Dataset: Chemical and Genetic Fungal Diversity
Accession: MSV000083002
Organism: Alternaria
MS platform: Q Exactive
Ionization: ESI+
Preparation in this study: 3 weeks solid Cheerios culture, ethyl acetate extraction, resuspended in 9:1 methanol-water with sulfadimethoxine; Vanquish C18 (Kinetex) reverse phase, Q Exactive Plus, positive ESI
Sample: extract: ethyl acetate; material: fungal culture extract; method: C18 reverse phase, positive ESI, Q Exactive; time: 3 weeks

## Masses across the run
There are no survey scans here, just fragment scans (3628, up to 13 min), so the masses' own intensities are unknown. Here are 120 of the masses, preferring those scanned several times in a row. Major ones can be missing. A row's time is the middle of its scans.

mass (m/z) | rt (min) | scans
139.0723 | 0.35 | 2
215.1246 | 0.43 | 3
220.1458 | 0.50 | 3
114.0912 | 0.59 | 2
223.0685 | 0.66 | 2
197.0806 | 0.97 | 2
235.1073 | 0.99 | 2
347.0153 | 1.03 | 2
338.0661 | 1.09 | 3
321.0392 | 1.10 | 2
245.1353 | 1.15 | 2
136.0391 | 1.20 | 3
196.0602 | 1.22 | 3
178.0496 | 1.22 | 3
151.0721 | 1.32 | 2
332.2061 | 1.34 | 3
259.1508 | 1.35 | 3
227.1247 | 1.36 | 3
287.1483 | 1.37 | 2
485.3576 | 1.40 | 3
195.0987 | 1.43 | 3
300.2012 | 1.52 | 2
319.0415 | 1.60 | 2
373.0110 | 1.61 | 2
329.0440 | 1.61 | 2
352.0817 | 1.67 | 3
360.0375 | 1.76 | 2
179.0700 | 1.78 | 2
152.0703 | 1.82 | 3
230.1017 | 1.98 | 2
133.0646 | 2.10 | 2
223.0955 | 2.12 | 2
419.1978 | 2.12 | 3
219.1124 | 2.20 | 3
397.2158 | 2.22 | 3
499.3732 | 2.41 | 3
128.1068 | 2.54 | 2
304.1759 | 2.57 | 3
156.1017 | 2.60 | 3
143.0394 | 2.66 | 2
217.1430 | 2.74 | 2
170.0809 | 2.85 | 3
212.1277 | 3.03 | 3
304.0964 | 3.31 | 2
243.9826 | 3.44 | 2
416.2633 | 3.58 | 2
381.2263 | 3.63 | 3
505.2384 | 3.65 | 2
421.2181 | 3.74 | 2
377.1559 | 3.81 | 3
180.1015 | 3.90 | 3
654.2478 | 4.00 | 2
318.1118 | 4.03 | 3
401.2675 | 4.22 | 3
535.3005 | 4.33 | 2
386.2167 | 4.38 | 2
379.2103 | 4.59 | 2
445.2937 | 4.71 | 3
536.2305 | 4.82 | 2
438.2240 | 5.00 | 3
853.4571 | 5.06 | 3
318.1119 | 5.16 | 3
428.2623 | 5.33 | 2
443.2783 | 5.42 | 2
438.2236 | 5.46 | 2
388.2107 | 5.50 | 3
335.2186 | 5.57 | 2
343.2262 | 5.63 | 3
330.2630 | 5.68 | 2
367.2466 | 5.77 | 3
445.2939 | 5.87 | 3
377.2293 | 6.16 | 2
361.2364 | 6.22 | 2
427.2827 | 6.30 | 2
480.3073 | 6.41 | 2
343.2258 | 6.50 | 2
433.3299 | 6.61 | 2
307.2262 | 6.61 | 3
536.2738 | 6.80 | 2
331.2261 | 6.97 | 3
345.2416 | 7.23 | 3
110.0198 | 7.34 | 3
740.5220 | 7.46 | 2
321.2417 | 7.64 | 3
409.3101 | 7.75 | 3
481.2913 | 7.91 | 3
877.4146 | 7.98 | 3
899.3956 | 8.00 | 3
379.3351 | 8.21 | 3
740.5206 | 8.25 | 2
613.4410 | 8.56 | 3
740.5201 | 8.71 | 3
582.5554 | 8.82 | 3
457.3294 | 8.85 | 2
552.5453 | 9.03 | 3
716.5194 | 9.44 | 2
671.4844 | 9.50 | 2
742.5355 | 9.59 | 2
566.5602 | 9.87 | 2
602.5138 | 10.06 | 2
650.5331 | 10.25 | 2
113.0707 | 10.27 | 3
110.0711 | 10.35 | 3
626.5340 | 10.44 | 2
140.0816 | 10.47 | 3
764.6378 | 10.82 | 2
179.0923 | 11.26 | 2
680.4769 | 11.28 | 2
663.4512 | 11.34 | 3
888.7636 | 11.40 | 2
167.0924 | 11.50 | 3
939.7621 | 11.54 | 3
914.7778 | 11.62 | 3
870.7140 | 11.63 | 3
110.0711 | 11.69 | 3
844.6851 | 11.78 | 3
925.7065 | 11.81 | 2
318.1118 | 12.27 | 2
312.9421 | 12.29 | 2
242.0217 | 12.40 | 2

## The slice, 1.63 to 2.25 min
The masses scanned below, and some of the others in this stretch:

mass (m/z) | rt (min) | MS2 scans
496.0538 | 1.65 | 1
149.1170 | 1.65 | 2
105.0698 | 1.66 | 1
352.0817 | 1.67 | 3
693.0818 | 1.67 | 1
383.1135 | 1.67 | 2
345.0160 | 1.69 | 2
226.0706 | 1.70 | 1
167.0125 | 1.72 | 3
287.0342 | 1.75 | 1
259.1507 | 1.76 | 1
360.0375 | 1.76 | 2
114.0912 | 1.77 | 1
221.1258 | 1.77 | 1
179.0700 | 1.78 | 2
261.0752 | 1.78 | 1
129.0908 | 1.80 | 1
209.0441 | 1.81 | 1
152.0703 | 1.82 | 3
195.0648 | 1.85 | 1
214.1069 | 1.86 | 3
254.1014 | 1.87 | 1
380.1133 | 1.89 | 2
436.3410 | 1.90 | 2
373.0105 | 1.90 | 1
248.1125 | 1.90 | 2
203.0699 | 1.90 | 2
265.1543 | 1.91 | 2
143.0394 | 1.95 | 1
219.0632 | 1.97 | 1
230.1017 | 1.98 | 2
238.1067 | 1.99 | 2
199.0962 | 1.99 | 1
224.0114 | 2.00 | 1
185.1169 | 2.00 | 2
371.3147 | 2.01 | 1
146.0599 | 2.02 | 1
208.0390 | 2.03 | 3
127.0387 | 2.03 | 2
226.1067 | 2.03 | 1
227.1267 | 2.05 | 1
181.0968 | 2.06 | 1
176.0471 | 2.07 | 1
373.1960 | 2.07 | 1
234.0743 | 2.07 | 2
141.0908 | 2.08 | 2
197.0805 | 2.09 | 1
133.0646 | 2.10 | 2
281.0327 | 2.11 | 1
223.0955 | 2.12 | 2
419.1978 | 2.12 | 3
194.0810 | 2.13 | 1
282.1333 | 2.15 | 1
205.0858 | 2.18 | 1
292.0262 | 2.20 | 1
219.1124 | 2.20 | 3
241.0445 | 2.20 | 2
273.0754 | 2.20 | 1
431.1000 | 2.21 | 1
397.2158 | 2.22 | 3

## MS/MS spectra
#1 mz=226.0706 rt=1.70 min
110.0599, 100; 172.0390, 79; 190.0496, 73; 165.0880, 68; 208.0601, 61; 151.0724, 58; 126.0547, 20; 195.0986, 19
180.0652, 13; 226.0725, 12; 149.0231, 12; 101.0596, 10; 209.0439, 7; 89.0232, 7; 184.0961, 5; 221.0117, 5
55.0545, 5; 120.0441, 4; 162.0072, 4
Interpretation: C10H12NO5+; most likely C10H11NO5 as [M+H]+. No structure assigned. (p = 0.99).
Possible structures for C10H11NO5 [M+H]+ (probability):
- O=C(O)CC(O)C(=O)Nc1ccccc1O (in silico) 0.07
- O=C(CC(O)C(=O)O)Nc1ccccc1O (in silico) 0.03
- something else 0.90

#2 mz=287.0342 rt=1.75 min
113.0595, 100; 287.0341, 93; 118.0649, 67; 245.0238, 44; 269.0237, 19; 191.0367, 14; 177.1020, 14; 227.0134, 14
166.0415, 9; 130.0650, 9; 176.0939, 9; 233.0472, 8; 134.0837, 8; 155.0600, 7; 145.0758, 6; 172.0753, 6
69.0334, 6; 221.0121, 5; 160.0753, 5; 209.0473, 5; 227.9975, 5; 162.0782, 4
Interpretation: Fragments: 269.0237 C12H11Cl2N2O+, 245.0238 C10H11Cl2N2O+, 118.0649 C8H8N+, 113.0595 C6H9O2+. Tentative composition C12H13Cl2N2O2+. (p = 0.82)

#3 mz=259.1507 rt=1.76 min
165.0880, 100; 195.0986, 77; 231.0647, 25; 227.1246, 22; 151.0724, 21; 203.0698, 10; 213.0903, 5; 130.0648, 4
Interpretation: Assigned product ions: 227.1246 C8H15N6O2+, 195.0986 C7H11N6O+, 165.0880 C6H9N6+. C9H19N6O3+; most likely C9H18N6O3 as [M+H]+. No structure assigned. (p = 0.96). Class: Triazines.
Possible structures for C9H18N6O3 [M+H]+ (probability):
- COCNc1nc(NCOC)nc(NCOC)n1 0.45
- COCNc1nc(N)nc(N(COC)COC)n1 0.24
- something else 0.31

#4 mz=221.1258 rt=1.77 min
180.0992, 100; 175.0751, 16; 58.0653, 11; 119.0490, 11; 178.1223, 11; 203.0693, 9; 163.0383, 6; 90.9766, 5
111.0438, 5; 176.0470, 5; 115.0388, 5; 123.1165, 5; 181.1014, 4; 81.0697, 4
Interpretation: By mass alone: 111.0438 C6H7O2+, 58.0653 C3H8N+.

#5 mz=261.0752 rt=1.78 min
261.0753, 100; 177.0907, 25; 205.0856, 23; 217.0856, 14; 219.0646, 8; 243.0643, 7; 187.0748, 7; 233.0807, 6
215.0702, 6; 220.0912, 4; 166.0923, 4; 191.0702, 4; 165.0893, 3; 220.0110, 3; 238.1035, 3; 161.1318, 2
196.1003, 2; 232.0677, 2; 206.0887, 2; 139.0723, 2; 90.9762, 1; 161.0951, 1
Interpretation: Fragments: 243.0643 C14H11O4+, 219.0646 C12H11O4+, 217.0856 C13H13O3+, 205.0856 C12H13O3+, 187.0748 C12H11O2+, 177.0907 C11H13O2+. C14H13O5+; most likely C14H12O5 as [M+H]+. No structure assigned. (p = 0.70).
Possible structures for C14H12O5 [M+H]+ (probability):
- COc1cc(O)c2c(=O)oc3c(c2c1)C(=O)CC3C 0.05
- 1-deoxyrubralactone, COc1cc(O)c2c(=O)oc3c(c2c1)C(C)CC3=O 0.05
- 6-hydroxy-2,3,8-trimethyl-4-oxochromene-5,7-dicarbaldehyde, Cc1oc2c(C)c(C=O)c(O)c(C=O)c2c(=O)c1C 0.04
- something else 0.86

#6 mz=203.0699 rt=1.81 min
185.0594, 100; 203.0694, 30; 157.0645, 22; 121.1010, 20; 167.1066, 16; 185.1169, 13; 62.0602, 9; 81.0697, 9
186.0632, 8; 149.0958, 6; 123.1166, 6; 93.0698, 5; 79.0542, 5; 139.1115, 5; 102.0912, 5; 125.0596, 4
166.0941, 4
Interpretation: Fragment formulas: 185.0594 C12H9O2+, 157.0645 C11H9O+, 79.0542 C6H7+. Composition C12H11O3+; not identified further. Possibly formed in the source. (p = 0.94)

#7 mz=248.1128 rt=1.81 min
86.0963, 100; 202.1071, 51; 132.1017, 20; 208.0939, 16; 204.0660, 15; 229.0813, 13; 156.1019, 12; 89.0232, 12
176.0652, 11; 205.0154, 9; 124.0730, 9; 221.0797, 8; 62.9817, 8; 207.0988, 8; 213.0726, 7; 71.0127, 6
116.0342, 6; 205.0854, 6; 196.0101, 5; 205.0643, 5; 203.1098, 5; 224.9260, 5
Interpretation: Assigned ions: 202.1071 C9H16NO4+, 132.1017 C6H14NO2+, 86.0963 C5H12N+. C10H18NO6+; most likely C10H17NO6 as [M+H]+. No structure assigned. (p = 0.96) Class: Carboxylic acids and derivatives.

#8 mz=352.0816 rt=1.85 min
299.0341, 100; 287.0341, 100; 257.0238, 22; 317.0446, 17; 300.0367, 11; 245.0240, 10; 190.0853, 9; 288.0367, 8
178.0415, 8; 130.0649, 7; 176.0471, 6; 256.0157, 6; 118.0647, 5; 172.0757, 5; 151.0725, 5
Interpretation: Fragments: 317.0446 C13H15Cl2N2O3+, 299.0341 C13H13Cl2N2O2+, 287.0341 C12H13Cl2N2O2+, 257.0238 C11H11Cl2N2O+. Tentatively CC(=O)Nc1ccc(C(O)C(CO)NC(=O)C(Cl)Cl)cc1 (C13H16Cl2N2O4, [M+NH4]+). (p = 0.67). Class: Benzene and substituted derivatives.
Possible structures for C13H16Cl2N2O4 [M+NH4]+ (probability):
- CC(=O)Nc1ccc(C(O)C(CO)NC(=O)C(Cl)Cl)cc1 0.67
- CC(=O)Nc1cccc(C(O)C(CO)NC(=O)C(Cl)Cl)c1 (in silico) 0.03
- something else 0.30

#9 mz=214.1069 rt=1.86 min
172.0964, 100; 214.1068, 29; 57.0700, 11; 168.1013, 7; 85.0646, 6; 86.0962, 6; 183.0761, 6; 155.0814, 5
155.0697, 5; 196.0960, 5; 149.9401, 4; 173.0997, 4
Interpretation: Assigned ions: 172.0964 C8H14NO3+, 168.1013 C9H14NO2+, 85.0646 C5H9O+, 57.0700 C4H9+. Composition C10H16NO4+; not identified further. (p = 1.00)

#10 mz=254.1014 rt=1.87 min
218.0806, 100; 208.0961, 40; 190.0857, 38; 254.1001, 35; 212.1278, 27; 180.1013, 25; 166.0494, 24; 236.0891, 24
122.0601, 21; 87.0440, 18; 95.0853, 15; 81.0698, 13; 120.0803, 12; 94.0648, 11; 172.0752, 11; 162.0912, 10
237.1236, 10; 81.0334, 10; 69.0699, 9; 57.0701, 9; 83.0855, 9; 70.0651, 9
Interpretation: Fragments: 218.0806 C12H12NO3+, 208.0961 C11H14NO3+, 190.0857 C11H12NO2+, 180.1013 C10H14NO2+. Composition C12H16NO5+; not identified further. (p = 1.00)

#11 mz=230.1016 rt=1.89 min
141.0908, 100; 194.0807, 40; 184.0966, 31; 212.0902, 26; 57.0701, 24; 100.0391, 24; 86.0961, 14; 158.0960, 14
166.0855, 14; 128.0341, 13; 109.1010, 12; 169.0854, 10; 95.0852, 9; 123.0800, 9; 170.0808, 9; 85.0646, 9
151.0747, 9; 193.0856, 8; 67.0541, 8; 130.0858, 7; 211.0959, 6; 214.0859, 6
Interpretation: Fragment formulas: 194.0807 C10H12NO3+, 184.0966 C9H14NO3+, 141.0908 C8H13O2+, 57.0701 C4H9+. C10H16NO5+; most likely C10H15NO5 as [M+H]+. No structure assigned. (p = 0.80)

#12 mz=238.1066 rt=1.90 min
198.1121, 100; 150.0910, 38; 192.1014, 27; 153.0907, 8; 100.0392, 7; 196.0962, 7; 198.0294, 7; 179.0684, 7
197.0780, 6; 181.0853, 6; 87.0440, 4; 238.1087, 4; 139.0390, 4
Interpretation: C12H16NO4+; most likely C12H15NO4 as [M+H]+. No structure assigned. (p = 0.96) Class: Carboxylic acids and derivatives.

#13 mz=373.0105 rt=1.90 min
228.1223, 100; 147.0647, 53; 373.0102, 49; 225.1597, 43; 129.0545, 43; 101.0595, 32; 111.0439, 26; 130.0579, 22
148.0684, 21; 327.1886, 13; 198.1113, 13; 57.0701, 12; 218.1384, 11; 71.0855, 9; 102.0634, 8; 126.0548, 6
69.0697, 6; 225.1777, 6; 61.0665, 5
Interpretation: Tentative composition C13H16Cl2KN2O4+. This ion alone may not settle the call.

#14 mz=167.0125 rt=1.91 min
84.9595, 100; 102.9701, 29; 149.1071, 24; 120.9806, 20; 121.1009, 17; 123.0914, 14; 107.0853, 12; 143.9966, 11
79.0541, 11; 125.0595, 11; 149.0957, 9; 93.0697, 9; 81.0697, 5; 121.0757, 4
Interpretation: Reads as calcium adduct ion (CaC5H7N2O2+). This scan alone may not settle the call. (p = 0.87)

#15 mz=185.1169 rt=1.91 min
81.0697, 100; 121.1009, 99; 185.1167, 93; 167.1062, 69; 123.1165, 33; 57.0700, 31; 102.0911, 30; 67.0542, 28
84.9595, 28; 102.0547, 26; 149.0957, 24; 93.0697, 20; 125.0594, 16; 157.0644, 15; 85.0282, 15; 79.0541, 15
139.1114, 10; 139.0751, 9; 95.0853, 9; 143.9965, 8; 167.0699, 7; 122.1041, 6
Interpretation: C10H17O3+; most likely C10H16O3 as [M+H]+. No structure assigned. (p = 0.92)

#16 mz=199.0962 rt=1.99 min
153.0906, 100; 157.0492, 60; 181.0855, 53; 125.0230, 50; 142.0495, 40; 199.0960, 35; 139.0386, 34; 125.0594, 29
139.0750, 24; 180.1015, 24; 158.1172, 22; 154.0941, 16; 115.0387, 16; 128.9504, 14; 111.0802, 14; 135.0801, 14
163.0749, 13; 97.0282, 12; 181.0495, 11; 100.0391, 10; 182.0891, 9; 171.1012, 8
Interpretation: Assigned ions: 181.0855 C10H13O3+, 157.0492 C7H9O4+, 153.0906 C9H13O2+, 139.0386 C7H7O3+, 125.0594 C7H9O2+, 125.0230 C6H5O3+. C10H15O4+; most likely C10H14O4 as [M+H]+. No structure assigned. (p = 0.99)

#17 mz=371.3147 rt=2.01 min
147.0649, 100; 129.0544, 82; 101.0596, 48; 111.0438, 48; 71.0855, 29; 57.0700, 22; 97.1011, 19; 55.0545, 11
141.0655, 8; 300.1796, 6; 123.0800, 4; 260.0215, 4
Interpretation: Peaks explained: 147.0649 C6H11O4+, 129.0544 C6H9O3+. Level 3: C22H42O4 | [M+H]+ | Di(2-ethylhexyl) adipate or isomer | CCCCC(CC)COC(=O)CCCCC(=O)OCC(CC)CCCC. Belongs to Lipids and lipid-like molecules > Fatty Acyls.

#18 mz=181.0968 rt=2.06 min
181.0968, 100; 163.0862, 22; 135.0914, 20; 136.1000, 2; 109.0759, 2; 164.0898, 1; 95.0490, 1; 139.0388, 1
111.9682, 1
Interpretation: Assigned product ions: 163.0862 C9H11N2O+, 135.0914 C8H11N2+. Composition C9H13N2O2+; not identified further. (p = 1.00)

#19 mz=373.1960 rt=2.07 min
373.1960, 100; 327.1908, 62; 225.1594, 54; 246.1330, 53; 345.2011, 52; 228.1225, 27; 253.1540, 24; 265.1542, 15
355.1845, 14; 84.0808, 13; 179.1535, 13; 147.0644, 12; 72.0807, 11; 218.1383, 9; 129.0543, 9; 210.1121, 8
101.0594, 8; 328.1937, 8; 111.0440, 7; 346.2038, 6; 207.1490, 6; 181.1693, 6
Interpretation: Assigned ions: 327.1908 C16H27N2O5+, 225.1594 C12H21N2O2+. Composition C17H29N2O7+; not identified further. (p = 0.99)

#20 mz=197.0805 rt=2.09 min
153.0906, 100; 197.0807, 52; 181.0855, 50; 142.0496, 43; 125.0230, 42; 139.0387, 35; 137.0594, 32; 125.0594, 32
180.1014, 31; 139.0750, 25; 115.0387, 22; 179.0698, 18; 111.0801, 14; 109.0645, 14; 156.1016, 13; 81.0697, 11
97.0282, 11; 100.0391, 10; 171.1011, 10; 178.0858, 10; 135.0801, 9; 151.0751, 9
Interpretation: Composition C10H13O4+; not identified further. (p = 0.99)

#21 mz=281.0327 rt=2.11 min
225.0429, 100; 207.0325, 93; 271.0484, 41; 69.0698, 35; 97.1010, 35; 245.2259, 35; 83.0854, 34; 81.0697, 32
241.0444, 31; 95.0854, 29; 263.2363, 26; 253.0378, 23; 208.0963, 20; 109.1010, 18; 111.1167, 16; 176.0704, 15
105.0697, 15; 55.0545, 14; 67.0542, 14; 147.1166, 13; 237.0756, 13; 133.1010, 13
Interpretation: Likely metal adduct ion. (p = 0.88)

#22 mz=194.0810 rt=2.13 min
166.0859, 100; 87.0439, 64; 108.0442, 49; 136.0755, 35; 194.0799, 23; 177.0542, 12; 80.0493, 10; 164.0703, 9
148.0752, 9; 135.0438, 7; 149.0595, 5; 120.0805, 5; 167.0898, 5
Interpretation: Peaks explained: 166.0859 C9H12NO2+, 136.0755 C8H10NO+, 108.0442 C6H6NO+, 87.0439 C4H7O2+. Composition C10H12NO3+; not identified further. (p = 0.99)

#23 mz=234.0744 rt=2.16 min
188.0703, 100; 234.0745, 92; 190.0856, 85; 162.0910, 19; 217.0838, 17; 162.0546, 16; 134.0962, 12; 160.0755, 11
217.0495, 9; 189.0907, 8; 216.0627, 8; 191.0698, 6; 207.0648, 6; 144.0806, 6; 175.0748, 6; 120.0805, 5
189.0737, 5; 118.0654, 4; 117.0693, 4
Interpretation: Losses from the precursor: CO2 to 190.0856, CH2O2 to 188.0703, C2H2O3 to 160.0755. By mass alone: 144.0806 C10H10N+, 134.0962 C9H12N+, 120.0805 C8H10N+.

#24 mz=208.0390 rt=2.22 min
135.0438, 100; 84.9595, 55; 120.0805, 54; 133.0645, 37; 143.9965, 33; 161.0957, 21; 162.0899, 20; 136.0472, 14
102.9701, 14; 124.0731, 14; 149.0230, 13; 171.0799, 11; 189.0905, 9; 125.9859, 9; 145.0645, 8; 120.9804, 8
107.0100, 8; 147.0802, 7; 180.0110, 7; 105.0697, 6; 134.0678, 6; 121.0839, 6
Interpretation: Likely inorganic or metal-containing ion. This scan alone may not settle the call. (p = 0.78)

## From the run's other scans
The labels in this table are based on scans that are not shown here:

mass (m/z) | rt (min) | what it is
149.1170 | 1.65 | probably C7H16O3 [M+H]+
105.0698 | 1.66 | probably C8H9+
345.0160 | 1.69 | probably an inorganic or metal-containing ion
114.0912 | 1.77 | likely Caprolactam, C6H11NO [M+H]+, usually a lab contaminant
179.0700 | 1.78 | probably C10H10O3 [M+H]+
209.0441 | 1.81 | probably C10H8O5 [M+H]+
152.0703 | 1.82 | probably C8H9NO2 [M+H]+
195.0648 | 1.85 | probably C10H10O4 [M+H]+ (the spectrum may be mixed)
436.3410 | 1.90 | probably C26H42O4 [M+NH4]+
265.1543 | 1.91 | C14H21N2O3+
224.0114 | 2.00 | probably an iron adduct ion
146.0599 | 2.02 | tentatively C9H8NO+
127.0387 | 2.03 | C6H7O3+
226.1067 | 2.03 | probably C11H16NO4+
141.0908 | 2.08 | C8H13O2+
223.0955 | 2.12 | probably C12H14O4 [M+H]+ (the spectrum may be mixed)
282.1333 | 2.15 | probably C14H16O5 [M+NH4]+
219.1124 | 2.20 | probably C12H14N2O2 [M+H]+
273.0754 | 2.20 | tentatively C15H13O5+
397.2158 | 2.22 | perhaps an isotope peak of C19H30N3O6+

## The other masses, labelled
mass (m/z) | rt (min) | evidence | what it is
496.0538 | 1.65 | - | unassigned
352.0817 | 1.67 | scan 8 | tentatively CC(=O)Nc1ccc(C(O)C(CO)NC(=O)C(Cl)Cl)cc1, C13H16Cl2N2O4 [M+NH4]+
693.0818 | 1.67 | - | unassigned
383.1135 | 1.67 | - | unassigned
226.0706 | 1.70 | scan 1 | probably C10H11NO5 [M+H]+
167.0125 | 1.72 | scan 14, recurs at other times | probably a calcium adduct ion (perhaps background, or a peak's tail)
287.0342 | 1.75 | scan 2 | tentatively C12H13Cl2N2O2+
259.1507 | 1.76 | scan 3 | probably C9H18N6O3 [M+H]+
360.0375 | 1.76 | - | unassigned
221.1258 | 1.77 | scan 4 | unassigned
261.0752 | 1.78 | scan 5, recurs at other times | probably C14H12O5 [M+H]+ (perhaps background, or a peak's tail)
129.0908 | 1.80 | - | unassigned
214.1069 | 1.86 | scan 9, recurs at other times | C10H16NO4+ (perhaps background, or a peak's tail)
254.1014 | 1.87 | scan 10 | C12H16NO5+
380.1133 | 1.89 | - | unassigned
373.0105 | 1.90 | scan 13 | tentatively C13H16Cl2KN2O4+
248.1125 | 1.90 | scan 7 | probably C10H17NO6 [M+H]+
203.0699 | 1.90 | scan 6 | C12H11O3+
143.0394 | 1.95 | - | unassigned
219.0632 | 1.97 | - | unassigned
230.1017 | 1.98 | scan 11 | probably C10H15NO5 [M+H]+
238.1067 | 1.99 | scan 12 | probably C12H15NO4 [M+H]+
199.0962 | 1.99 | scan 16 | probably C10H14O4 [M+H]+
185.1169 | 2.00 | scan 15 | probably C10H16O3 [M+H]+
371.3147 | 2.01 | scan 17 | tentatively Di(2-ethylhexyl) adipate or an isomer, C22H42O4 [M+H]+, usually a lab contaminant
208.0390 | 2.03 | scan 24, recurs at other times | probably an inorganic or metal-containing ion (perhaps background, or a peak's tail)
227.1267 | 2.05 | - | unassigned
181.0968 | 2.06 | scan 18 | C9H13N2O2+
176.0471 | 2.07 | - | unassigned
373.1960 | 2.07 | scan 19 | C17H29N2O7+
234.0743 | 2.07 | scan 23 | unassigned
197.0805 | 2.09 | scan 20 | C10H13O4+
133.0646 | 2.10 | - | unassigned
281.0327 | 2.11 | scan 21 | probably a metal adduct ion
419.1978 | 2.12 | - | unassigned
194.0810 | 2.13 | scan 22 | C10H12NO3+
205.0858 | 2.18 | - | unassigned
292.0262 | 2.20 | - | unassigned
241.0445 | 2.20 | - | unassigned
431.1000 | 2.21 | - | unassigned